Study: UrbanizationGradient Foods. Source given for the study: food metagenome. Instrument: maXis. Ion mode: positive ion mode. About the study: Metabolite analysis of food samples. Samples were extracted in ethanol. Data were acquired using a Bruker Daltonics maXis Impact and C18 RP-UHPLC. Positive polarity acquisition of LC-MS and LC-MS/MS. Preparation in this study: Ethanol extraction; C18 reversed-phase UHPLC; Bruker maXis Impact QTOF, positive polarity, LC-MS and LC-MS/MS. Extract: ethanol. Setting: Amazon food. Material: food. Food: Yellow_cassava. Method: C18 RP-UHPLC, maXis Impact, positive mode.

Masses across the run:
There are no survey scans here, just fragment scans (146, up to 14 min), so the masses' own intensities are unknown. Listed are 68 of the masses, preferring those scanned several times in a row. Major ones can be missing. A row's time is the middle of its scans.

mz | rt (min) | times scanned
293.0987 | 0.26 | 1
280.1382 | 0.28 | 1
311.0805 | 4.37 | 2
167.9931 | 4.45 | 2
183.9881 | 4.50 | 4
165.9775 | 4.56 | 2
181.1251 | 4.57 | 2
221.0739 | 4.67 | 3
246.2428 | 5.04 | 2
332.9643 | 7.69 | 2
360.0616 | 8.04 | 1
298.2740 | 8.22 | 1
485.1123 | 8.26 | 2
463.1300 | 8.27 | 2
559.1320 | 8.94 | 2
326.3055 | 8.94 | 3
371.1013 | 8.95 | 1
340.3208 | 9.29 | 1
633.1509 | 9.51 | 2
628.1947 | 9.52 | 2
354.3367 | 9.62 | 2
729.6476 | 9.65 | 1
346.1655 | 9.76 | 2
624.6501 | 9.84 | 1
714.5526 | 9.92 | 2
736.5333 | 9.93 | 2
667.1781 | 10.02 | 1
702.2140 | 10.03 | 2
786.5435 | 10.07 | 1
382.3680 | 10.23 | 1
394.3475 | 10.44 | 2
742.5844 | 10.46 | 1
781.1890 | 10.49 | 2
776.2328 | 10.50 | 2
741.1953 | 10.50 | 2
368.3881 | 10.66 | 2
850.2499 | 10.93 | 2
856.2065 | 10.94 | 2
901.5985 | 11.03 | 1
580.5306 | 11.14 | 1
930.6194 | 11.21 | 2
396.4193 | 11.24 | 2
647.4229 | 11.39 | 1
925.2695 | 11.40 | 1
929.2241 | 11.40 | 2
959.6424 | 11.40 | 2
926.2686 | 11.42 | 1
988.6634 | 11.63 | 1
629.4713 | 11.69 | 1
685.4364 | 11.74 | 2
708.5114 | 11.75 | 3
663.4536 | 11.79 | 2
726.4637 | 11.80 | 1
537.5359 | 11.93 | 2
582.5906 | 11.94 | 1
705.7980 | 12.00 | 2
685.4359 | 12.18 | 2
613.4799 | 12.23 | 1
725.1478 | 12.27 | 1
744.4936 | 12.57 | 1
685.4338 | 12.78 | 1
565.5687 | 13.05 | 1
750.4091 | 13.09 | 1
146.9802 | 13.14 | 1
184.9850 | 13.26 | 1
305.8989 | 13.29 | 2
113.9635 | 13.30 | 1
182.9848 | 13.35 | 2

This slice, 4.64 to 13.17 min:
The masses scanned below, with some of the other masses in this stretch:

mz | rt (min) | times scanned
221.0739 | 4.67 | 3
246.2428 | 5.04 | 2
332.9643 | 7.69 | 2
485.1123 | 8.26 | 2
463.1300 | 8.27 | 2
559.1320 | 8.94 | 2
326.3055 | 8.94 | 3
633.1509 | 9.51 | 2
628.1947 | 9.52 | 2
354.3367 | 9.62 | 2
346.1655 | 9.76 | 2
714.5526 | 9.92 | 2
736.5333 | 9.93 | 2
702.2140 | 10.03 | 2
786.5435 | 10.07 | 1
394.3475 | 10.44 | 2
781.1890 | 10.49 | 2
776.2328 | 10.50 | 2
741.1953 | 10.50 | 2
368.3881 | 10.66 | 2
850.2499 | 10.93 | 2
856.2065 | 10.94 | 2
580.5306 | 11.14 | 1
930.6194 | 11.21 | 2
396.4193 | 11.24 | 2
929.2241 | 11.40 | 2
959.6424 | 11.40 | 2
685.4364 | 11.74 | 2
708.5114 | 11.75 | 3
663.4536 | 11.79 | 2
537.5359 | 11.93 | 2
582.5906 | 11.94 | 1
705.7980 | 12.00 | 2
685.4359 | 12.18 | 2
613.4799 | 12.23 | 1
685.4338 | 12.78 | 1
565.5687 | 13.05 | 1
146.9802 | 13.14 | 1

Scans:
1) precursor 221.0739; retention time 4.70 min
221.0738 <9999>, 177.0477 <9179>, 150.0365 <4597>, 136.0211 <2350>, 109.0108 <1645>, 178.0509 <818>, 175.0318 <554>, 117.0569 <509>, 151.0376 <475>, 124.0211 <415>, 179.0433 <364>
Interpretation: [M+H]+, C11H12N2OS, c1ccc2sc(N3CCOCC3)nc2c1, 2-(4-Morpholinyl)benzothiazole [level 2]. Belongs to Organoheterocyclic compounds / Benzothiazoles.
Peak formulas, by exact mass: 221.0738 C11H13N2OS+ precursor | 177.0477 C9H9N2S+ | 175.0318 C9H7N2S+ | 150.0365 C8H8NS+ | 136.0211 C7H6NS+ (piece *c1nc2ccccc2s1) | 124.0211 C6H6NS+ | 109.0108 C6H5S+

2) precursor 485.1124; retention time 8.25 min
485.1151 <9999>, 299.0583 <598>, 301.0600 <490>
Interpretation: Likely siloxane background ion. A better scan would help confirm this. (p = 0.93)

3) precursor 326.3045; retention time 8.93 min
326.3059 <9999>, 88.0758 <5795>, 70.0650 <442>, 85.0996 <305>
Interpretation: Composition C20H40NO2+; not identified further. (p = 0.92).
Peak formulas, by exact mass: 326.3059 C20H40NO2+ precursor | 88.0758 C4H10NO+ | 70.0650 C4H8N+
Candidates, with the chance of each: 16-morpholin-4-ylhexadecan-2-one, CC(=O)CCCCCCCCCCCCCCN1CCOCC1 as [M+H]+ 0.07 | 1-morpholin-4-ylhexadecan-1-one, CCCCCCCCCCCCCCCC(=O)N1CCOCC1 as [M+H]+ 0.03 | N,N-bis(2-hydroxyethyl)hexadecanamide, CCCCCCCCCCCCCCCC(=O)N(CCO)CCO as [M+H-H2O]+ 0.03 | none of these 0.87

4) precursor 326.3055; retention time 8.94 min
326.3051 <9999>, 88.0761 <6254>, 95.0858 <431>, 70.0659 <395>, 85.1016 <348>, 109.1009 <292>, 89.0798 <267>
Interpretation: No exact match. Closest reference: Ala-C16:0, CCCCCCCCCCCCCCCC(=O)NC(C)C(=O)O ([M+H]+ 328.2846), shifted by -1.9793 (+CH2 -O). Likely C20H39NO2, observed as [M+H]+. The scaffold is a hypothesis.
Peak formulas, by exact mass: 326.3051 C20H40NO2+ precursor | 109.1009 C8H13+ | 95.0858 C7H11+ | 88.0761 C4H10NO+ | 85.1016 C6H13+

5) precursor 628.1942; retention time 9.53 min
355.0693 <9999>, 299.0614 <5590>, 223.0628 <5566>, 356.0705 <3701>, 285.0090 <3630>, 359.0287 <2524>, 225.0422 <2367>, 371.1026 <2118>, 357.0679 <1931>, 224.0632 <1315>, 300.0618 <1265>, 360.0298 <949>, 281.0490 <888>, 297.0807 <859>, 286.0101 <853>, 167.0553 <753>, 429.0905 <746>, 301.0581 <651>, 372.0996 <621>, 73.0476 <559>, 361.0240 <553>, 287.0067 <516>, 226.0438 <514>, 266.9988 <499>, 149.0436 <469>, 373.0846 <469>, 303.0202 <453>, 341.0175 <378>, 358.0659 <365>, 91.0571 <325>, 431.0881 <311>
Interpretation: Likely siloxane background ion. (p = 0.95)

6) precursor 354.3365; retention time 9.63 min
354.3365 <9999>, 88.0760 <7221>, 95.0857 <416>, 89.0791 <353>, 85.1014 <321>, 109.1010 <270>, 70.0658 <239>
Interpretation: C22H44NO2+; most likely C22H43NO2 as [M+H]+. No structure assigned. (p = 0.90).
Peak formulas, by exact mass: 354.3365 C22H44NO2+ precursor | 95.0857 C7H11+ | 88.0760 C4H10NO+ | 85.1014 C6H13+
Candidates for C22H43NO2 [M+H]+, with the chance of each: 1-morpholin-4-yloctadecan-1-one, CCCCCCCCCCCCCCCCCC(=O)N1CCOCC1 0.27 | none of these 0.73

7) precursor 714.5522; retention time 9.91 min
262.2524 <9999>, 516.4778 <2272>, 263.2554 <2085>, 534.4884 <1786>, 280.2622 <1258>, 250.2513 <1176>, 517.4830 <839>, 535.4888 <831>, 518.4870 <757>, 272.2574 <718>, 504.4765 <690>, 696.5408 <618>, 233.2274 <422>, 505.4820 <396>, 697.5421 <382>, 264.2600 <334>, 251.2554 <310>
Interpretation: A weak lead: HexCer 34:2;O3, C40H75NO9, [M+H]+. (p = 0.53).
Peak formulas, by exact mass: 696.5408 C40H74NO8+ | 534.4884 C34H64NO3+ | 516.4778 C34H62NO2+ | 504.4765 C33H62NO2+ | 280.2622 C18H34NO+ | 272.2574 C16H34NO2+ | 262.2524 C18H32N+ | 233.2274 C17H29+

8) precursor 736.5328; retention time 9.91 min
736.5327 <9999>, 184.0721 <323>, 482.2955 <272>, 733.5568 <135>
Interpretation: Elutes with scan 7, and together they fit one molecule, C40H75NO9, as [M+H]+ there and [M+Na]+ here. From this scan alone: Tentative composition C42H75NO7P+. A better scan would help confirm this.

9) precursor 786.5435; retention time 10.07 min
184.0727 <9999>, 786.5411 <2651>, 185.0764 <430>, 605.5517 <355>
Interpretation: Tentative composition C46H77NO7P+. This ion alone may not settle the call. (p = 0.73).
Peak formulas, by exact mass: 786.5411 C46H77NO7P+ precursor | 184.0727 C5H15NO4P+

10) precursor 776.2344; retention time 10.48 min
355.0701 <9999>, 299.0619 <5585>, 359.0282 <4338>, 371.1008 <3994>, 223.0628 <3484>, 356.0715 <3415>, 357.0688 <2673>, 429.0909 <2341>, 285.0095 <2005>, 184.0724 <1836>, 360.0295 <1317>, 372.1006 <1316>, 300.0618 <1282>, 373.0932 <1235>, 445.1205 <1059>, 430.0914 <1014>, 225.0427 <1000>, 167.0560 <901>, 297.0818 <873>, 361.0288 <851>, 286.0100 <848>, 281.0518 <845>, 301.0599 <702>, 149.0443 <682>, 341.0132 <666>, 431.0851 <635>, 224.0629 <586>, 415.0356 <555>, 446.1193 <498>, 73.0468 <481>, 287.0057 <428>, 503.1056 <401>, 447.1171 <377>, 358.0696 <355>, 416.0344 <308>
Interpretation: Likely siloxane background ion. (p = 0.95)

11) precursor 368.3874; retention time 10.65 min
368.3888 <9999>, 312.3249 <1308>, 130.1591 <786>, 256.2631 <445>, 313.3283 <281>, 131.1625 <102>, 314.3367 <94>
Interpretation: C24H50NO+; most likely C24H49NO as [M+H]+. No structure assigned. (p = 0.99). Likely class: Fatty Acyls.
Peak formulas, by exact mass: 368.3888 C24H50NO+ precursor | 312.3249 C20H42NO+ | 256.2631 C16H34NO+ | 130.1591 C8H20N+
Candidates for C24H49NO [M+H]+, with the chance of each: N,N-dibutylhexadecanamide, CCCCCCCCCCCCCCCC(=O)N(CCCC)CCCC 0.29 | CCCCCCCCCCCCCCCC(=O)N(CC(C)C)CC(C)C (in silico) 0.10 | none of these 0.61

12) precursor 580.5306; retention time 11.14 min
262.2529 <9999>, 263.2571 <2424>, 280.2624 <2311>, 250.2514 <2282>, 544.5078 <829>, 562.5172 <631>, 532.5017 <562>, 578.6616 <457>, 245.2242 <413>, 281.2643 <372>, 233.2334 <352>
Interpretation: C36H70NO4+; most likely C36H69NO4 as [M+H]+. No structure assigned. (p = 0.94). Likely class: Fatty Acyls.
Peak formulas, by exact mass: 562.5172 C36H68NO3+ | 544.5078 C36H66NO2+ | 280.2624 C18H34NO+ | 262.2529 C18H32N+

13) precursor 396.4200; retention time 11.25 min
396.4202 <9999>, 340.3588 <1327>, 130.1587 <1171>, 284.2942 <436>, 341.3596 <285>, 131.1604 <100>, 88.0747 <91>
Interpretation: C26H54NO+; most likely C26H53NO as [M+H]+. No structure assigned. (p = 0.97). Likely class: Fatty Acyls.
Peak formulas, by exact mass: 396.4202 C26H54NO+ precursor | 340.3588 C22H46NO+ | 284.2942 C18H38NO+ | 130.1587 C8H20N+
Candidates for C26H53NO [M+H]+, with the chance of each: N,N-dibutyloctadecanamide, CCCCCCCCCCCCCCCCCC(=O)N(CCCC)CCCC 0.24 | N,N-bis(2-methylpropyl)octadecanamide, CCCCCCCCCCCCCCCCCC(=O)N(CC(C)C)CC(C)C 0.21 | N,N-di(butan-2-yl)octadecanamide, CCCCCCCCCCCCCCCCCC(=O)N(C(C)CC)C(C)CC 0.04 | none of these 0.51

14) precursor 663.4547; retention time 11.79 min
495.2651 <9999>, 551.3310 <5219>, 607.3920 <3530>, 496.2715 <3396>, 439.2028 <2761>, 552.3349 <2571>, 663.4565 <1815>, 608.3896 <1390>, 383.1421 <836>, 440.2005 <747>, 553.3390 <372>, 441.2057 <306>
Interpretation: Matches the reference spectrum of Tris(2,4-di-tert-butylphenyl)phosphate. Formula C42H63O4P, ion [M+H]+, structure CC(C)(C)c1ccc(OP(=O)(Oc2ccc(C(C)(C)C)cc2C(C)(C)C)Oc2ccc(C(C)(C)C)cc2C(C)(C)C)c(C(C)(C)C)c1. Class: Organic acids and derivatives > Organic phosphoric acids and derivatives.
Peak formulas, by exact mass: 663.4565 C42H64O4P+ precursor | 607.3920 C38H56O4P+ | 551.3310 C34H48O4P+ | 496.2715 C30H41O4P+• | 495.2651 C30H40O4P+ | 439.2028 C26H32O4P+ | 383.1421 C22H24O4P+

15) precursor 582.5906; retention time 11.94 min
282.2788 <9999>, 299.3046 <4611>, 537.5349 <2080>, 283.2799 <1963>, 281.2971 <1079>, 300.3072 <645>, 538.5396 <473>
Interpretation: [M+NH4]+ of C36H72N2O2; probably N-[2-(hexadecanoylamino)ethyl]octadecanamide, CCCCCCCCCCCCCCCCCC(=O)NCCNC(=O)CCCCCCCCCCCCCCC or a near isomer. (p = 0.71).
Peak formulas, by exact mass: 537.5349 C34H69N2O2+ | 299.3046 C18H39N2O+ | 282.2788 C18H36NO+

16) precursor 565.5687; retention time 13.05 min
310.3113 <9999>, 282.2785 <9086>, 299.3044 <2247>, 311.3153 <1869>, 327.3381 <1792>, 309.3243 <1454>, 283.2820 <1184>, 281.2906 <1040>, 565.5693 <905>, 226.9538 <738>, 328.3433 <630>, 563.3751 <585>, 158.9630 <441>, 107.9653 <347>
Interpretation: [M+H]+ of C36H72N2O2; probably N-[2-(hexadecanoylamino)ethyl]octadecanamide, CCCCCCCCCCCCCCCCCC(=O)NCCNC(=O)CCCCCCCCCCCCCCC or a near isomer. (p = 0.73). Likely class: Fatty Acyls.
Peak formulas, by exact mass: 565.5693 C36H73N2O2+ precursor | 327.3381 C20H43N2O+ | 310.3113 C20H40NO+ | 299.3044 C18H39N2O+ | 282.2785 C18H36NO+

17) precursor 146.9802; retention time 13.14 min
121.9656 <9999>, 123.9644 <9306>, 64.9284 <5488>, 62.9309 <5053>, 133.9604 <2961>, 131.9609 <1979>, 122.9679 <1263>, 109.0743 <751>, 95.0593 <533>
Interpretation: Likely inorganic or metal-containing ion. (p = 0.80)

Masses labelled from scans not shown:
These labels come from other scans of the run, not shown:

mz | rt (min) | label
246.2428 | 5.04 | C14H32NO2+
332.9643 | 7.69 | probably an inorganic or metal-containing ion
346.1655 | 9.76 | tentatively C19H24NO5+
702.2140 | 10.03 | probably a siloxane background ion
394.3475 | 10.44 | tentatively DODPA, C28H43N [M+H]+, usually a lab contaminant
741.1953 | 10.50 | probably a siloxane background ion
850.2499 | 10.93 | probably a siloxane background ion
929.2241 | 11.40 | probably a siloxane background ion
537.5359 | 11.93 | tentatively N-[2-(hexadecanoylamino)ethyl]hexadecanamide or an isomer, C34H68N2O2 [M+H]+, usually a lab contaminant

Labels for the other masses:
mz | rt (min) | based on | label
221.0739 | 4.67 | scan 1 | putatively 2-(4-Morpholinyl)benzothiazole, C11H12N2OS [M+H]+, usually a lab contaminant
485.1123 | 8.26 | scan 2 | probably a siloxane background ion
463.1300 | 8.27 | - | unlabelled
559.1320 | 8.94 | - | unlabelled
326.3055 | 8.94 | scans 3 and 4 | probably C20H39NO2 [M+H]+
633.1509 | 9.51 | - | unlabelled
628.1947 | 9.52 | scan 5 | probably a siloxane background ion
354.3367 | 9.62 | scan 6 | probably C22H43NO2 [M+H]+
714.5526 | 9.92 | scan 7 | tentatively HexCer 34:2;O3, C40H75NO9 [M+H]+
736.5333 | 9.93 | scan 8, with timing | tentatively C42H75NO7P+, though it may just be [M+Na]+ of the molecule that gives 714.5526 (tentatively HexCer 34:2;O3)
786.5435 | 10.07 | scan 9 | tentatively C46H77NO7P+
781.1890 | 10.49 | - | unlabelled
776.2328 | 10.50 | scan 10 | probably a siloxane background ion
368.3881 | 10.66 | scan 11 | probably C24H49NO [M+H]+
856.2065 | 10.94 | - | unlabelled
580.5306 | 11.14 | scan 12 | probably C36H69NO4 [M+H]+
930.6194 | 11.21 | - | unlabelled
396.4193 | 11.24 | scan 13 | probably C26H53NO [M+H]+
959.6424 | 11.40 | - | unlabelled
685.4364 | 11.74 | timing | probably [M+Na]+ of the molecule that gives 663.4536 (putatively Tris(2,4-di-tert-butylphenyl)phosphate), usually a lab contaminant
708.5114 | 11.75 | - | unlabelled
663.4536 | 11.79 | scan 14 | putatively Tris(2,4-di-tert-butylphenyl)phosphate, C42H63O4P [M+H]+, usually a lab contaminant
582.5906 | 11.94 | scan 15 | likely N-[2-(hexadecanoylamino)ethyl]octadecanamide or an isomer, C36H72N2O2 [M+NH4]+, usually a lab contaminant
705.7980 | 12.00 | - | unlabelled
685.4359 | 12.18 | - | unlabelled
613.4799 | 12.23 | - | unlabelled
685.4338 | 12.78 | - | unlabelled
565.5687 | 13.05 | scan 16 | likely N-[2-(hexadecanoylamino)ethyl]octadecanamide or an isomer, C36H72N2O2 [M+H]+, usually a lab contaminant
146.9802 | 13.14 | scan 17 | probably an inorganic or metal-containing ion

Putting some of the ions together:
- At 11.79 min, 2 masses probably come from one molecule, putatively Tris(2,4-di-tert-butylphenyl)phosphate (C42H63O4P), usually a lab contaminant: 663.4536 [M+H]+ and 685.4364 [M+Na]+.